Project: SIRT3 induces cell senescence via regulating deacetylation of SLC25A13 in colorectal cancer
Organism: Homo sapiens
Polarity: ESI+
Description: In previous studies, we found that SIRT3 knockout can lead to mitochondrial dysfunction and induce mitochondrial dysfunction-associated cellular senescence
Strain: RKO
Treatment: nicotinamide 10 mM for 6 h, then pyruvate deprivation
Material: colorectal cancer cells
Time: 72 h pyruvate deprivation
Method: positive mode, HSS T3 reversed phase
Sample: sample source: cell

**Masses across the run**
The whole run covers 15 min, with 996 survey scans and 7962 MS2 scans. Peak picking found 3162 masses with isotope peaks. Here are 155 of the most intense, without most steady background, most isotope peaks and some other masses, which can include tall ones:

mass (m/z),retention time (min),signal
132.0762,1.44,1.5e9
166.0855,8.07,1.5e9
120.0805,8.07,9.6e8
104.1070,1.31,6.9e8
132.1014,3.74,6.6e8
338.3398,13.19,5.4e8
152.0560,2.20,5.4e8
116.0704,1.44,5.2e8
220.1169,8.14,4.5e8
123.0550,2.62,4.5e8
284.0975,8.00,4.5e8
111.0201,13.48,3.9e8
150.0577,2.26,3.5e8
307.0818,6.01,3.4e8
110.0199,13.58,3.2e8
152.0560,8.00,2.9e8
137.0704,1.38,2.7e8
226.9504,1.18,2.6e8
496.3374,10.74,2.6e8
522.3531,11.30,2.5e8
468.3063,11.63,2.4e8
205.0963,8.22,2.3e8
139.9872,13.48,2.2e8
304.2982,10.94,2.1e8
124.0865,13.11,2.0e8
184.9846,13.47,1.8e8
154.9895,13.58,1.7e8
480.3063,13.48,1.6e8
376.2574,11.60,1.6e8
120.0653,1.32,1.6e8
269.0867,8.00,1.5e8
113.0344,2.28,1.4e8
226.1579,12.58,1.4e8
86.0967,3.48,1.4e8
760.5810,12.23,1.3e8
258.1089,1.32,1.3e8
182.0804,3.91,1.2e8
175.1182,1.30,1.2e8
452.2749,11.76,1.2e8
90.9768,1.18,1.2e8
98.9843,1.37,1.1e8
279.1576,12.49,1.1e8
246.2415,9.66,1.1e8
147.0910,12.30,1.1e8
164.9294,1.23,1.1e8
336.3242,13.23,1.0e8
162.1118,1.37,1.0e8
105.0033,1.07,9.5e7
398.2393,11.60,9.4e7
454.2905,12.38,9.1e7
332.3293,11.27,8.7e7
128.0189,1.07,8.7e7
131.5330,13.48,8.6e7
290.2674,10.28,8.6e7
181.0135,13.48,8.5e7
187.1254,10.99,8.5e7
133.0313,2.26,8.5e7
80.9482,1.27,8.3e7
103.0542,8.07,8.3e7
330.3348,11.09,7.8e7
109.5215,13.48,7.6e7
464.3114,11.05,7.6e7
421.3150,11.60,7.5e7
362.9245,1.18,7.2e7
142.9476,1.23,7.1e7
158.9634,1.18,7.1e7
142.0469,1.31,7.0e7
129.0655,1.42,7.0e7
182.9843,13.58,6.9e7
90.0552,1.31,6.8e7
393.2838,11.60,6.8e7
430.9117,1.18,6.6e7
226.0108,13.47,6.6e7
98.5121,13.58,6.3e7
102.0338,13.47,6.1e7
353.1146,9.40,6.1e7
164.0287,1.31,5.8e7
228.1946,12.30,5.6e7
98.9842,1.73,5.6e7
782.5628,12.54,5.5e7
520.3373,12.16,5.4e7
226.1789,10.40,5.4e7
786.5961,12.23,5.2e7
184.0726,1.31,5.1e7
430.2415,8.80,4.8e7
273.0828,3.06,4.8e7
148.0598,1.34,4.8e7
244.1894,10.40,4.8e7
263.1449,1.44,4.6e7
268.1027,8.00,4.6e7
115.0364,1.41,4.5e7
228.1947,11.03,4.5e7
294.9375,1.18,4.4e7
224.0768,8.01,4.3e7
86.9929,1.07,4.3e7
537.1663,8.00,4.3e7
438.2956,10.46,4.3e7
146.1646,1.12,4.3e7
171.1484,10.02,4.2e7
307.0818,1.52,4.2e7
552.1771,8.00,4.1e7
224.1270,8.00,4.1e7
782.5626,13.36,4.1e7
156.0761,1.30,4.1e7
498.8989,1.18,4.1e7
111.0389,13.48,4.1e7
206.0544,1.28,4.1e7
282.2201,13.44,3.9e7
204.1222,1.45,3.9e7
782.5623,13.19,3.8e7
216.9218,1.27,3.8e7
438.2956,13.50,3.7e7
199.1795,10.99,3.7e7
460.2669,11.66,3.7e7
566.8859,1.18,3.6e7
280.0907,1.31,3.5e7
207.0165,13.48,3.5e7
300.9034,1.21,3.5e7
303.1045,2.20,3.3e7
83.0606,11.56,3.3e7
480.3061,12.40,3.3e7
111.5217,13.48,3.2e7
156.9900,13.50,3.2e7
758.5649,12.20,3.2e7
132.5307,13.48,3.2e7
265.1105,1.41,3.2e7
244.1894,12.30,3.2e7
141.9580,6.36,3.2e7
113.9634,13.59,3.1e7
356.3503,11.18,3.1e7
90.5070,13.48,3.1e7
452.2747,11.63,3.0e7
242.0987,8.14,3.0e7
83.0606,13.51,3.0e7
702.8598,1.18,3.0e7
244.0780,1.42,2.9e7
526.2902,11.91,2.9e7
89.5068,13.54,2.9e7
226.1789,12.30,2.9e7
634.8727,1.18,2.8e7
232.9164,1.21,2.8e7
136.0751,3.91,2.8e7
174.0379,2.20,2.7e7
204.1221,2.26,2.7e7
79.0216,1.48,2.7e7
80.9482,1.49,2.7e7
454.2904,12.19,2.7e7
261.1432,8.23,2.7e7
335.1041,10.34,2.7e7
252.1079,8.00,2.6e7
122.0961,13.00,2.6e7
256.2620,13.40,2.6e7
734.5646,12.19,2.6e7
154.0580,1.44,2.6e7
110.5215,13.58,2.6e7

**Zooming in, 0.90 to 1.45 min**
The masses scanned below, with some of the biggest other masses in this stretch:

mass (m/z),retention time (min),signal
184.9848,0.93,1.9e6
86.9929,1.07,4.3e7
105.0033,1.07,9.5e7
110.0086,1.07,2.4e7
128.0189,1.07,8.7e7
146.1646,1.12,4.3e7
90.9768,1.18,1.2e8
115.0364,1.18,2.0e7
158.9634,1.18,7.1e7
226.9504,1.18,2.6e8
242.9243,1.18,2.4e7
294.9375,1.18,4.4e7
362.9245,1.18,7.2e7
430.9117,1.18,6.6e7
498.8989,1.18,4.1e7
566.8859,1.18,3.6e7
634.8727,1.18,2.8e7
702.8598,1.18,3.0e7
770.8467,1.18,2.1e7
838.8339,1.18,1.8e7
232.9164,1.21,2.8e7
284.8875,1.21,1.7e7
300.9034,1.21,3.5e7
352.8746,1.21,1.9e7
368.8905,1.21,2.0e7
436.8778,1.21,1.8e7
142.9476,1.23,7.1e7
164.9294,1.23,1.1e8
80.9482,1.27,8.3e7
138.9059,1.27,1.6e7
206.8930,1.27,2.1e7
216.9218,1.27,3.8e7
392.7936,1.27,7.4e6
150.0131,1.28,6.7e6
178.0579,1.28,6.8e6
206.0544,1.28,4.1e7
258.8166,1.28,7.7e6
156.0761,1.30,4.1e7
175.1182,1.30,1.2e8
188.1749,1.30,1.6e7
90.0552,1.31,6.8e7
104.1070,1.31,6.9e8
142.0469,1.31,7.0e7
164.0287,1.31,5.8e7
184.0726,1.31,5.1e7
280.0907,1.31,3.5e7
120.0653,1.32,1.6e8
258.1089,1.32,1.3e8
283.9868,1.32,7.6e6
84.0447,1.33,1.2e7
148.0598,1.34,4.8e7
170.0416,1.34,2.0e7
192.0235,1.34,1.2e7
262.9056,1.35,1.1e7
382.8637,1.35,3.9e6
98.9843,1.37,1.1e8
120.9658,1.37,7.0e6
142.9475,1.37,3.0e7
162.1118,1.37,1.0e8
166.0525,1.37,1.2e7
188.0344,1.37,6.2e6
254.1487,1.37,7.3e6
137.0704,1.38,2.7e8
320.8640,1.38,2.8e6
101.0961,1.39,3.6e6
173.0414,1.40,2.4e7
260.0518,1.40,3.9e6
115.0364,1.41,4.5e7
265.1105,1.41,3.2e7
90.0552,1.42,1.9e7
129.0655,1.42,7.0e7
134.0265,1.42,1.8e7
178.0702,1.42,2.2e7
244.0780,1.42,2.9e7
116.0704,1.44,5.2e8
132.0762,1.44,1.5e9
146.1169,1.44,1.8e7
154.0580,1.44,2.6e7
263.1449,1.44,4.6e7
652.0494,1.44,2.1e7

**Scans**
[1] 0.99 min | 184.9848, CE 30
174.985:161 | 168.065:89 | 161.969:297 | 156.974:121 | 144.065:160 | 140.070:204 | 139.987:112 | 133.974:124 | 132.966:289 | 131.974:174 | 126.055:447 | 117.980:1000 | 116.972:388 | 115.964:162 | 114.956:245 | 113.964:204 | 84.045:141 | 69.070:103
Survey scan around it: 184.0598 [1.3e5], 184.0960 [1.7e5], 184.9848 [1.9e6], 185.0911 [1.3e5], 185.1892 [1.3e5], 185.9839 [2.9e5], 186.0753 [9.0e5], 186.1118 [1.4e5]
Reads as inorganic or metal-containing ion. This scan alone may not settle the call. Confidence 0.78.

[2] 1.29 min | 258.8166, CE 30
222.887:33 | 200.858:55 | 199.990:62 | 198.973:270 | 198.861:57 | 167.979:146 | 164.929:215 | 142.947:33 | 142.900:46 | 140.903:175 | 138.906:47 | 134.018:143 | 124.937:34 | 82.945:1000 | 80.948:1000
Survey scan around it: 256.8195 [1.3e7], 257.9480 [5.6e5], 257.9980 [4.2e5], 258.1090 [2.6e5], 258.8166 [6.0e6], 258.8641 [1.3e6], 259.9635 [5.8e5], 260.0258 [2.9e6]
Reads as inorganic or metal-containing ion. Confidence 0.80.

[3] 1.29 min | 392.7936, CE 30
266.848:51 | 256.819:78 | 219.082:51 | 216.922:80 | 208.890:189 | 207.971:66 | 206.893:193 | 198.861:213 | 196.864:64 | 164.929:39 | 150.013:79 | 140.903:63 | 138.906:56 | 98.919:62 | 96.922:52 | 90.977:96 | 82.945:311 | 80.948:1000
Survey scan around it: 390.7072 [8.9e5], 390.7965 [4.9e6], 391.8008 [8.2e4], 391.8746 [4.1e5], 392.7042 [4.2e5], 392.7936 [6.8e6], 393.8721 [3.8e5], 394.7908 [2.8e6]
Reads as inorganic or metal-containing ion. Confidence 0.80.

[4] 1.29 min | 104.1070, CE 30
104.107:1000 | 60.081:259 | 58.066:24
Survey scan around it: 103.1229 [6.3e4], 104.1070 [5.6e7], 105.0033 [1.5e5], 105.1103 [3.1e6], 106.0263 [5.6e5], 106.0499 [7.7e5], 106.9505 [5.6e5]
Tentatively Choline, C[N+](C)(C)CCO (C5H14NO, [M]+). Confidence 0.69. Likely class: Organonitrogen compounds.
Peaks:
- m/z 58.066 C3H8N+ loss of C2H6O
- m/z 60.081 C3H10N+ loss of C2H4O
- m/z 104.107 C5H14NO+ precursor
Ranked candidates for C5H14NO [M]+:
- 0.69 Choline, C[N+](C)(C)CCO
- 0.31 none of these

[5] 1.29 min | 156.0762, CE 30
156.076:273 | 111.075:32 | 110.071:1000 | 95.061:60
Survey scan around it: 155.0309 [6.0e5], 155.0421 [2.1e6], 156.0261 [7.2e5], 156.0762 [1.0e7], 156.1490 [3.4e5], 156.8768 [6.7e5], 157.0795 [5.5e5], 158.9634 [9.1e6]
C6H9N3O2, seen as [M+H]+; assigned to histidine, NC(Cc1c[nH]cn1)C(=O)O. Confidence 0.91. Likely class: Carboxylic acids and derivatives.
Peaks:
- m/z 95.061 C5H7N2+ loss of CH3NO2
- m/z 110.071 C5H8N3+ histidine immonium
- m/z 156.076 C6H10N3O2+ precursor
Ranked candidates for C6H9N3O2 [M+H]+:
- 0.91 histidine, NC(Cc1c[nH]cn1)C(=O)O
- 0.09 none of these

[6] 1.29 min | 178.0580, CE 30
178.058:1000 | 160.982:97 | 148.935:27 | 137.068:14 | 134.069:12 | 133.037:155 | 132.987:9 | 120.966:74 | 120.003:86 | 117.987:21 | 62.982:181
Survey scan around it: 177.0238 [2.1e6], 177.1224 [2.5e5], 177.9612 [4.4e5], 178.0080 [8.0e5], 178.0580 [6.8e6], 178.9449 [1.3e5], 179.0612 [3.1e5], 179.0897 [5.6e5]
Comes out with scan 5, and the two masses fit one molecule, C6H9N3O2, as [M+H]+ there and [M+Na]+ here. So this ion is probably C6H9N3NaO2+.

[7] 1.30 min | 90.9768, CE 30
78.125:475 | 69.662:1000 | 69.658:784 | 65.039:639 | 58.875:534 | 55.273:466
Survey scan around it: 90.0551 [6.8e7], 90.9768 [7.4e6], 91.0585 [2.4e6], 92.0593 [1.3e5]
Reads as salt cluster ion. This scan alone may not settle the call. Confidence 0.93.

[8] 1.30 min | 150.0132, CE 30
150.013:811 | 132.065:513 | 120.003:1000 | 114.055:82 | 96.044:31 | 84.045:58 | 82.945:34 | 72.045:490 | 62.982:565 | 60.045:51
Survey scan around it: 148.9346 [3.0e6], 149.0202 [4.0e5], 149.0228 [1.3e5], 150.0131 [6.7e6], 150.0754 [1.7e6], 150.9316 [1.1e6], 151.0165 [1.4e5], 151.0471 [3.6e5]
Losses from the precursor: CH2O to 120.003. No confident formula. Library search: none.

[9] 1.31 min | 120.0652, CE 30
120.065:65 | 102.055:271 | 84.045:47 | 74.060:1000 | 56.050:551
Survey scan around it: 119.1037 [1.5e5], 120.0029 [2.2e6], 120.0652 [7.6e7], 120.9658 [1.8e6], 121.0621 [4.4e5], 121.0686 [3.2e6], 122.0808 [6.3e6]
C4H10NO3+; most likely C4H9NO3 as [M+H]+. No structure assigned. Confidence 1.00. Likely class: Carboxylic acids and derivatives.
Peaks:
- m/z 56.050 C3H6N+ loss of CH2O2 + H2O
- m/z 74.060 C3H8NO+ loss of CH2O2
- m/z 84.045 C4H6NO+ loss of 2 H2O
- m/z 102.055 C4H8NO2+ loss of H2O
- m/z 120.065 C4H10NO3+ precursor
Ranked candidates for C4H9NO3 [M+H]+:
- 0.16 threonine, CC(O)C(N)C(=O)O
- 0.84 none of these

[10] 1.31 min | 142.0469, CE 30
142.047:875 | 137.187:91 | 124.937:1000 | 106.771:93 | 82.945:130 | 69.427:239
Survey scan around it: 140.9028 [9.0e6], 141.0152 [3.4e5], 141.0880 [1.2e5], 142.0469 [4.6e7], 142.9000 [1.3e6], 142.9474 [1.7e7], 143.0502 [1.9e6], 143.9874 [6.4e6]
Appears at about the same time as scan 9, and the two masses fit one molecule, C4H9NO3, as [M+H]+ there and [M+Na]+ here. The ion is then C4H9NNaO3+.

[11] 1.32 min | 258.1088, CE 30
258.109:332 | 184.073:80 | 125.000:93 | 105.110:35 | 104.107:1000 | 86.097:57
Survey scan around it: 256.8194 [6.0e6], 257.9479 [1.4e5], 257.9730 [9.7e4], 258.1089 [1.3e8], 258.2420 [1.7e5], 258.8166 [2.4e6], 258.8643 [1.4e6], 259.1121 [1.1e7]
Level 2: Glycero-3-phosphocholine | C8H21NO6P | [M]+ | C[N+](C)(C)CCOP(=O)(O)OCC(O)CO. Belongs to Lipids and lipid-like molecules > Glycerophospholipids.
Peaks:
- m/z 86.097 C5H12N+ loss of C3H9O6P
- m/z 104.107 C5H14NO+ loss of C3H7O5P
- m/z 125.000 C2H6O4P+ loss of C6H15NO2
- m/z 184.073 C5H15NO4P+ loss of C3H6O2
- m/z 258.109 C8H21NO6P+ precursor

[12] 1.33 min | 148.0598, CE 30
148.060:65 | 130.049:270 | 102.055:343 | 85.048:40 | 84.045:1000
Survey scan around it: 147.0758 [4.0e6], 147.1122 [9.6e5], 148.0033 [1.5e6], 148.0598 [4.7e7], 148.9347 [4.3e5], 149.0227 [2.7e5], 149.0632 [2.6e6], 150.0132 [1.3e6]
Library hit: glutamic acid; C5H9NO4; [M+H]+; NC(CCC(=O)O)C(=O)O.
Peaks:
- m/z 84.045 C4H6NO+ loss of CH2O2 + H2O
- m/z 102.055 C4H8NO2+ loss of CH2O2
- m/z 130.049 C5H8NO3+ loss of H2O
- m/z 148.060 C5H10NO4+ precursor

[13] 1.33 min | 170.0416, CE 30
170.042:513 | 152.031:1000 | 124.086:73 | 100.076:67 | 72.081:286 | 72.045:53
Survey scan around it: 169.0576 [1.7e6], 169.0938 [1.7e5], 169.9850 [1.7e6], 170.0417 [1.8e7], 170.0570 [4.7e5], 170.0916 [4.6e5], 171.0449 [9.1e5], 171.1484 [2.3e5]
Appears at about the same time as scan 12, and together they fit one molecule, C5H9NO4, as [M+H]+ there and [M+Na]+ here. C5H9NO4, seen as [M+Na]+; assigned to glutamic acid, NC(CCC(=O)O)C(=O)O. Confidence 0.92. Likely class: Carboxylic acids and derivatives.
Peaks:
- m/z 72.045 C3H6NO+ loss of C2H3NaO3
- m/z 152.031 C5H7NNaO3+ loss of H2O
- m/z 170.042 C5H9NNaO4+ precursor
Ranked candidates for C5H9NO4 [M+Na]+:
- 0.92 glutamic acid, NC(CCC(=O)O)C(=O)O
- 0.08 none of these

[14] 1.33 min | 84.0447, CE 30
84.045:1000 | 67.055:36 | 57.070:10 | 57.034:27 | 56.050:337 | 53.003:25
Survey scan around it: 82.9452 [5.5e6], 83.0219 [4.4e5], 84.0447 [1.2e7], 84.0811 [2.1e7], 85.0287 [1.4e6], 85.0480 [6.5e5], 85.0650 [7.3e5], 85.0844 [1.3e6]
Losses from the precursor: CO to 56.050. Low-mass fragments fit 57.034 C3H5O+. No confident formula. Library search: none. The spectrum may be mixed.

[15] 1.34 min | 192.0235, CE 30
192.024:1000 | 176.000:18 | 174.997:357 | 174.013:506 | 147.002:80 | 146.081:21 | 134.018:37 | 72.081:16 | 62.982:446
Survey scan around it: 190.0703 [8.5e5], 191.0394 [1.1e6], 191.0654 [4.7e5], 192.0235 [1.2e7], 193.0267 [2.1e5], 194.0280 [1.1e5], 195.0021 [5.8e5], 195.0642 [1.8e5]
Appears at about the same time as scan 12, and the two masses fit one molecule, C5H9NO4, as [M+H]+ there and [M+2Na-H]+ here. Going by this scan only: Losses from the precursor: NH3 to 174.997, H2O to 174.013, CH3NO to 147.002, C5H7NO3 to 62.982. No confident formula. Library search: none.

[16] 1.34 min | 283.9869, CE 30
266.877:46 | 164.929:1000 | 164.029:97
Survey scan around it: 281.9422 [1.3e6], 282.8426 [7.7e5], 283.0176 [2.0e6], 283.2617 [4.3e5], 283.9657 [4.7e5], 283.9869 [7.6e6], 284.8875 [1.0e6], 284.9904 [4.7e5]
Reads as inorganic or metal-containing ion. Confidence 0.80.

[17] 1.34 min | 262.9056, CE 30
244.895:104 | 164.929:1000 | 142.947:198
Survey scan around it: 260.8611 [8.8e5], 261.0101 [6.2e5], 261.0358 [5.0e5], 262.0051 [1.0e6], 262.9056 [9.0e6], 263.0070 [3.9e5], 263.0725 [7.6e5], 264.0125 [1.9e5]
Reads as inorganic or metal-containing ion. Confidence 0.80.

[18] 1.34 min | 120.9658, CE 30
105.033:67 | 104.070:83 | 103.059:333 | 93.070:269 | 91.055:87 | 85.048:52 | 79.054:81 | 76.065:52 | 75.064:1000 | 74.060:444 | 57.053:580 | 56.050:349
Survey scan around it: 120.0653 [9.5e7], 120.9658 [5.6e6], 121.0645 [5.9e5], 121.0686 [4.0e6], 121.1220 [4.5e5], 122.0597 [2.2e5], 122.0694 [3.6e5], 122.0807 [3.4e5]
No confident formula. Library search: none.

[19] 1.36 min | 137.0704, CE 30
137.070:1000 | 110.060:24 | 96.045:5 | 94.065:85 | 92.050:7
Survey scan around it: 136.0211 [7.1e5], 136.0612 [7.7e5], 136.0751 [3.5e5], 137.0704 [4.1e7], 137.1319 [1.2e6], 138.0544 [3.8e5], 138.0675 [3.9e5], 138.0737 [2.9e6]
Likely 1-Methylnicotinamide, C[n+]1cccc(C(N)=O)c1 (C7H9N2O, [M]+). Confidence 0.88. Likely class: Pyridines and derivatives.
Peaks:
- m/z 92.050 C6H6N+ loss of CH3NO
- m/z 94.065 C6H8N+ loss of HNCO
- m/z 96.045 C5H6NO+ loss of C2H3N
- m/z 110.060 C6H8NO+ loss of HCN
- m/z 137.070 C7H9N2O+ precursor
Ranked candidates for C7H9N2O [M]+:
- 0.88 1-Methylnicotinamide, C[n+]1cccc(C(N)=O)c1
- 0.12 none of these

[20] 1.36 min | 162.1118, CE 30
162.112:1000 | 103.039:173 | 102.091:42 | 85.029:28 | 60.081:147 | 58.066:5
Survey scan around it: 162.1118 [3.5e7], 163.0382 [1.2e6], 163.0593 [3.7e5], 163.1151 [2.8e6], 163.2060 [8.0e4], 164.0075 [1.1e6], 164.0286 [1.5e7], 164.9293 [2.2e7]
The ion is C7H16NO3+. Confidence 1.00.
Peaks:
- m/z 60.081 C3H10N+ loss of C4H6O3
- m/z 85.029 C4H5O2+
- m/z 102.091 C5H12NO+ loss of C2H4O2
- m/z 103.039 C4H7O3+ loss of C3H9N
- m/z 162.112 C7H16NO3+ precursor

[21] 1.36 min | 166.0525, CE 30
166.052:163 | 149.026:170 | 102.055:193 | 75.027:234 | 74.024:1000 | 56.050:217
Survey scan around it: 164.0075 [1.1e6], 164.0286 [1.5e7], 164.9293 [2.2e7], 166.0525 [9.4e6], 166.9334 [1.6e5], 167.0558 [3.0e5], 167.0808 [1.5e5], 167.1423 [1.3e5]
C5H11NO3S, seen as [M+H]+. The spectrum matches Methionine sulfoxide, CS(=O)CCC(N)C(=O)O (MSI level 2).
Peaks:
- m/z 56.050 C3H6N+ loss of C2H6O3S
- m/z 74.024 C2H4NO2+ loss of C3H8OS
- m/z 102.055 C4H8NO2+ (*CCC(N)C(=O)O)
- m/z 149.026 C5H9O3S+ loss of NH3
- m/z 166.052 C5H12NO3S+ precursor

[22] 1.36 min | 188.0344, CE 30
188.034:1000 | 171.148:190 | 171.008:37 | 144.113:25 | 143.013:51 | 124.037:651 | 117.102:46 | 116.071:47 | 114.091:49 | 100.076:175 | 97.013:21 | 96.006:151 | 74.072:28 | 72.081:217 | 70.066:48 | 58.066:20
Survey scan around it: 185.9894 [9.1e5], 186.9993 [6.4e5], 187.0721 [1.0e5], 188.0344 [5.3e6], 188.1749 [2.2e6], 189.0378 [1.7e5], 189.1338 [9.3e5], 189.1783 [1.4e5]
Appears at about the same time as scan 21, and the two masses fit one molecule, C5H11NO3S, as [M+H]+ there and [M+Na]+ here. Likely Methionine sulfoxide, C[S+]([O-])CCC(N)C(=O)O (C5H11NO3S, [M+Na]+). Confidence 0.83.
Peaks:
- m/z 70.066 C4H8N+ loss of CH3NaO3S
- m/z 72.081 C4H10N+ loss of CHNaO3S
- m/z 96.006 C2H3NNaO2+ loss of C3H8OS
- m/z 100.076 C5H10NO+ loss of HNaO2S
- m/z 116.071 C5H10NO2+ loss of HNaOS
- m/z 124.037 C4H7NNaO2+ loss of CH4OS
- m/z 143.013 C4H8NaO2S+ loss of CH3NO
- m/z 171.008 C5H8NaO3S+ loss of NH3
- m/z 188.034 C5H11NNaO3S+ precursor
Ranked candidates for C5H11NO3S [M+Na]+:
- 0.83 Methionine sulfoxide, C[S+]([O-])CCC(N)C(=O)O
- 0.17 none of these

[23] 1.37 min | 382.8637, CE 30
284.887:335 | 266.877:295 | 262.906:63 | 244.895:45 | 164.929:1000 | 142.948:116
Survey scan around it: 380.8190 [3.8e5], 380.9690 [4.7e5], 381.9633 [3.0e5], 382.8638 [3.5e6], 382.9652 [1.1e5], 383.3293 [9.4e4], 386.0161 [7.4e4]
Reads as inorganic or metal-containing ion. Confidence 0.80.

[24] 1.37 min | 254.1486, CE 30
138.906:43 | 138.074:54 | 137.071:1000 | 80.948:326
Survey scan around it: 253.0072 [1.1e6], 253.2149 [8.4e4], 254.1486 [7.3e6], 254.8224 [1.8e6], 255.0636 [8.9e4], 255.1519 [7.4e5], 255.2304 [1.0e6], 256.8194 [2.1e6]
Ion formula probably C12H20N3O3+. Confidence 0.70.
Peaks:
- m/z 137.071 C7H9N2O+ loss of C5H11NO2

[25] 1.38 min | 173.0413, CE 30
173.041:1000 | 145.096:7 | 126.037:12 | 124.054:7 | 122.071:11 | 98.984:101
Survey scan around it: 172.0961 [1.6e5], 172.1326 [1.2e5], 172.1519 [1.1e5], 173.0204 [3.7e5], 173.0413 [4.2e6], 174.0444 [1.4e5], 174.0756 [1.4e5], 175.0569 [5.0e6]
The ion is C3H5N6O3+. Possibly formed in the source.

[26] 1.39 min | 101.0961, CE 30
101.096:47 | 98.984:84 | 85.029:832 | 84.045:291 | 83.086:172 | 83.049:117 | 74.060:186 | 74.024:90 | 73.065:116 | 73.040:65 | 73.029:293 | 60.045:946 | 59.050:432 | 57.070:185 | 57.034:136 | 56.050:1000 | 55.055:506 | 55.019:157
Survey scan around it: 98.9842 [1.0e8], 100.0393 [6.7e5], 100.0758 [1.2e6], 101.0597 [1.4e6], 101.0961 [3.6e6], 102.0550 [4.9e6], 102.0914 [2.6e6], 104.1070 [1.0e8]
The ion is C6H13O+. Some main peaks are unassigned, so the spectrum may be mixed.

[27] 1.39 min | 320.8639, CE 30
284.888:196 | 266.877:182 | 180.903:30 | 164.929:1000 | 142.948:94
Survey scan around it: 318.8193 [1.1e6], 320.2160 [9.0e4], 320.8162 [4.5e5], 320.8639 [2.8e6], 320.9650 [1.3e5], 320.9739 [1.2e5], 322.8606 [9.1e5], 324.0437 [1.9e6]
Reads as inorganic or metal-containing ion. Confidence 0.80.

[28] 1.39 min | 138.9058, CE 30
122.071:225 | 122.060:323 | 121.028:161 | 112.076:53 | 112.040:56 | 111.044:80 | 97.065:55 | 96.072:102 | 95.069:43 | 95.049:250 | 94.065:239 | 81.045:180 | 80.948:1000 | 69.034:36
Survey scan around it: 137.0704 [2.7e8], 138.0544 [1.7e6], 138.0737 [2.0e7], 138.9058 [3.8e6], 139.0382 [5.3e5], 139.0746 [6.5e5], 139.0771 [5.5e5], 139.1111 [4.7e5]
No confident formula. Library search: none.

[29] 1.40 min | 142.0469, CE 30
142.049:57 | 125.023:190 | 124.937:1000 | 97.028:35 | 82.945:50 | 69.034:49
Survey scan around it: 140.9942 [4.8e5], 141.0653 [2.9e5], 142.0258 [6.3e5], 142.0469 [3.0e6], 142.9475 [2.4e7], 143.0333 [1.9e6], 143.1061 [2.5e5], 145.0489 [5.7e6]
Comes out with scan 9, and the two masses fit one molecule, C4H9NO3, as [M+H]+ there and [M+Na]+ here. That would make the ion C4H9NNaO3+.

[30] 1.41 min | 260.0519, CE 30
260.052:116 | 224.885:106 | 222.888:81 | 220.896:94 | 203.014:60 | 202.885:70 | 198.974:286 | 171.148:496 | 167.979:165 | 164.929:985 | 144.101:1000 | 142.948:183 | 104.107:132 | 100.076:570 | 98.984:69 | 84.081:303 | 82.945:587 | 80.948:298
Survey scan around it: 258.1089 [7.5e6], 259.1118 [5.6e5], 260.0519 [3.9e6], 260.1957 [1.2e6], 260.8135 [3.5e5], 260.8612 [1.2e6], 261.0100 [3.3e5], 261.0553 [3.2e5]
Ion formula probably C11H11NNaO5+. Another ion of the same compound would help confirm this. Some main peaks are unassigned, so the spectrum may be mixed.

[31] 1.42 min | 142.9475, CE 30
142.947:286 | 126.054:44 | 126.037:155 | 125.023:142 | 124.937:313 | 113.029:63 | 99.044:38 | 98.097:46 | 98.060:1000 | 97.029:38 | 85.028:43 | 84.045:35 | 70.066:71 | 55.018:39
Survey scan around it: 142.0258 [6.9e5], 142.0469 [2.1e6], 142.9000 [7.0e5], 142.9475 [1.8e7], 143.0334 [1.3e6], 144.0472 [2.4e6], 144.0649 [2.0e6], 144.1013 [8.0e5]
Losses from the precursor: H2O to 124.937. No confident formula. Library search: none.

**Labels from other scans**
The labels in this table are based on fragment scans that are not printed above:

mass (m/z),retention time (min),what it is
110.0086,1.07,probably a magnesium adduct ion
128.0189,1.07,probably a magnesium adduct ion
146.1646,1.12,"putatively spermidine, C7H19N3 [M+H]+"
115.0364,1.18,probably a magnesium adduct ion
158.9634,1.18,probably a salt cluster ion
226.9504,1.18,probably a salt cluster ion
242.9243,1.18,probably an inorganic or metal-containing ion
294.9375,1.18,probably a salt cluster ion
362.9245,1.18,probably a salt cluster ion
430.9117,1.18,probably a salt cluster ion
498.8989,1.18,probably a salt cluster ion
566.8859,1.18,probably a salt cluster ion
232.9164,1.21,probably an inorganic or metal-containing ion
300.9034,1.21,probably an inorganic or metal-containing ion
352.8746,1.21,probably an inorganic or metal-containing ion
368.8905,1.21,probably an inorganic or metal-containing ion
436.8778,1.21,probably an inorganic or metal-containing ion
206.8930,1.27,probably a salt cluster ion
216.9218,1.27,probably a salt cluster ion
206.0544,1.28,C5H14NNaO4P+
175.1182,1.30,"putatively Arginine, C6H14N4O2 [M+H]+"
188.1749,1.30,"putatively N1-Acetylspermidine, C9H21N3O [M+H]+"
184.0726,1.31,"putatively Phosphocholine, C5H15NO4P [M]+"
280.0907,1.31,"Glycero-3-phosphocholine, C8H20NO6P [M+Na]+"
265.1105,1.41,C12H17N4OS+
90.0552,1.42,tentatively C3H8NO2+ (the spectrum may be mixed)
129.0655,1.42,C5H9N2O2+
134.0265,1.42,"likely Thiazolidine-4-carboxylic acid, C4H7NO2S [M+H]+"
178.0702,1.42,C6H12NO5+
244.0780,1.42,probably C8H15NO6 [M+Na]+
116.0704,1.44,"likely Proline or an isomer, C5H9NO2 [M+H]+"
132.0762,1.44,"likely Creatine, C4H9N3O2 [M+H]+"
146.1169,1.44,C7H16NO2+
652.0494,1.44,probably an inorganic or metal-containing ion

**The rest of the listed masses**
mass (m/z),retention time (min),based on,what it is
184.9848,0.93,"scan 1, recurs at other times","probably an inorganic or metal-containing ion (perhaps background, or a peak's tail)"
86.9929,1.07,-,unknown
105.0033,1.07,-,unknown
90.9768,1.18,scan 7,probably a salt cluster ion
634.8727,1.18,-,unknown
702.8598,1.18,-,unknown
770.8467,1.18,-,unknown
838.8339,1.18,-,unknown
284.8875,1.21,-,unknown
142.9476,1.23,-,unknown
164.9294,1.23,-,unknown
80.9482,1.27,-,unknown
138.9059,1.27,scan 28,unknown
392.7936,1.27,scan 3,probably an inorganic or metal-containing ion
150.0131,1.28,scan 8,unknown
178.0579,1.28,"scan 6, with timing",probably [M+Na]+ of the molecule that gives 156.0761 (histidine)
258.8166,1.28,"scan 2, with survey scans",probably an isotope peak of 256.8195
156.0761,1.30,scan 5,"histidine, C6H9N3O2 [M+H]+"
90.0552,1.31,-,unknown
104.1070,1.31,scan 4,"tentatively Choline, C5H14NO [M]+"
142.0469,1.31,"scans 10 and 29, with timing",probably [M+Na]+ of the molecule that gives 120.0653 (C4H9NO3)
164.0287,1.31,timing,probably [M+2Na-H]+ of the molecule that gives 120.0653 (C4H9NO3)
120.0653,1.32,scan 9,probably C4H9NO3 [M+H]+
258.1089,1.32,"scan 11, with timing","putatively Glycero-3-phosphocholine, C8H21NO6P [M]+, though it may just be [M+H]+ of the molecule that gives 280.0907 (Glycero-3-phosphocholine)"
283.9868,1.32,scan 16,probably an inorganic or metal-containing ion
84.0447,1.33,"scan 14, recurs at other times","unknown (perhaps background, or a peak's tail)"
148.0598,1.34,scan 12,"putatively glutamic acid, C5H9NO4 [M+H]+"
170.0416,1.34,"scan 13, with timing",probably [M+Na]+ of the molecule that gives 148.0598 (putatively glutamic acid)
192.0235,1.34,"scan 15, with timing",probably [M+2Na-H]+ of the molecule that gives 148.0598 (putatively glutamic acid)
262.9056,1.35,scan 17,probably an inorganic or metal-containing ion
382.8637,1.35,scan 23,probably an inorganic or metal-containing ion
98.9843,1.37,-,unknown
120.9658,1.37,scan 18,unknown
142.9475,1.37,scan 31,unknown
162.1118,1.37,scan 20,C7H16NO3+
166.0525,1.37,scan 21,"putatively Methionine sulfoxide, C5H11NO3S [M+H]+"
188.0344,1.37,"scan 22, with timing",probably [M+Na]+ of the molecule that gives 166.0525 (putatively Methionine sulfoxide)
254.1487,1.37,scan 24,tentatively C12H20N3O3+
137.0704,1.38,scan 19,"likely 1-Methylnicotinamide, C7H9N2O [M]+"
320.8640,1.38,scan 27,probably an inorganic or metal-containing ion
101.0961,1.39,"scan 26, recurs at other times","probably C6H13O+ (the spectrum may be mixed) (perhaps background, or a peak's tail)"
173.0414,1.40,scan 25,probably C3H5N6O3+
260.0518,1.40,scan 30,tentatively C11H11NNaO5+ (the spectrum may be mixed)
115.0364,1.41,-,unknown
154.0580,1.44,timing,probably [M+Na]+ of the molecule that gives 132.0762 (likely Creatine)
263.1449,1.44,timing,probably [2M+H]+ of the molecule that gives 132.0762 (likely Creatine)

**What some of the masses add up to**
- At 1.30 min, 2 masses probably come from one molecule, histidine (C6H9N3O2): 156.0761 [M+H]+ and 178.0579 [M+Na]+.
- At 1.32 min, 3 masses probably come from one molecule, C4H9NO3: 120.0653 [M+H]+, 142.0469 [M+Na]+ and 164.0287 [M+2Na-H]+.
- At 1.34 min, 3 masses probably come from one molecule, putatively glutamic acid (C5H9NO4): 148.0598 [M+H]+, 170.0416 [M+Na]+ and 192.0235 [M+2Na-H]+.
- At 1.37 min, 2 masses probably come from one molecule, putatively Methionine sulfoxide (C5H11NO3S): 166.0525 [M+H]+ and 188.0344 [M+Na]+.
- At 1.44 min, 3 masses probably come from one molecule, likely Creatine (C4H9N3O2): 132.0762 [M+H]+, 154.0580 [M+Na]+ and 263.1449 [2M+H]+.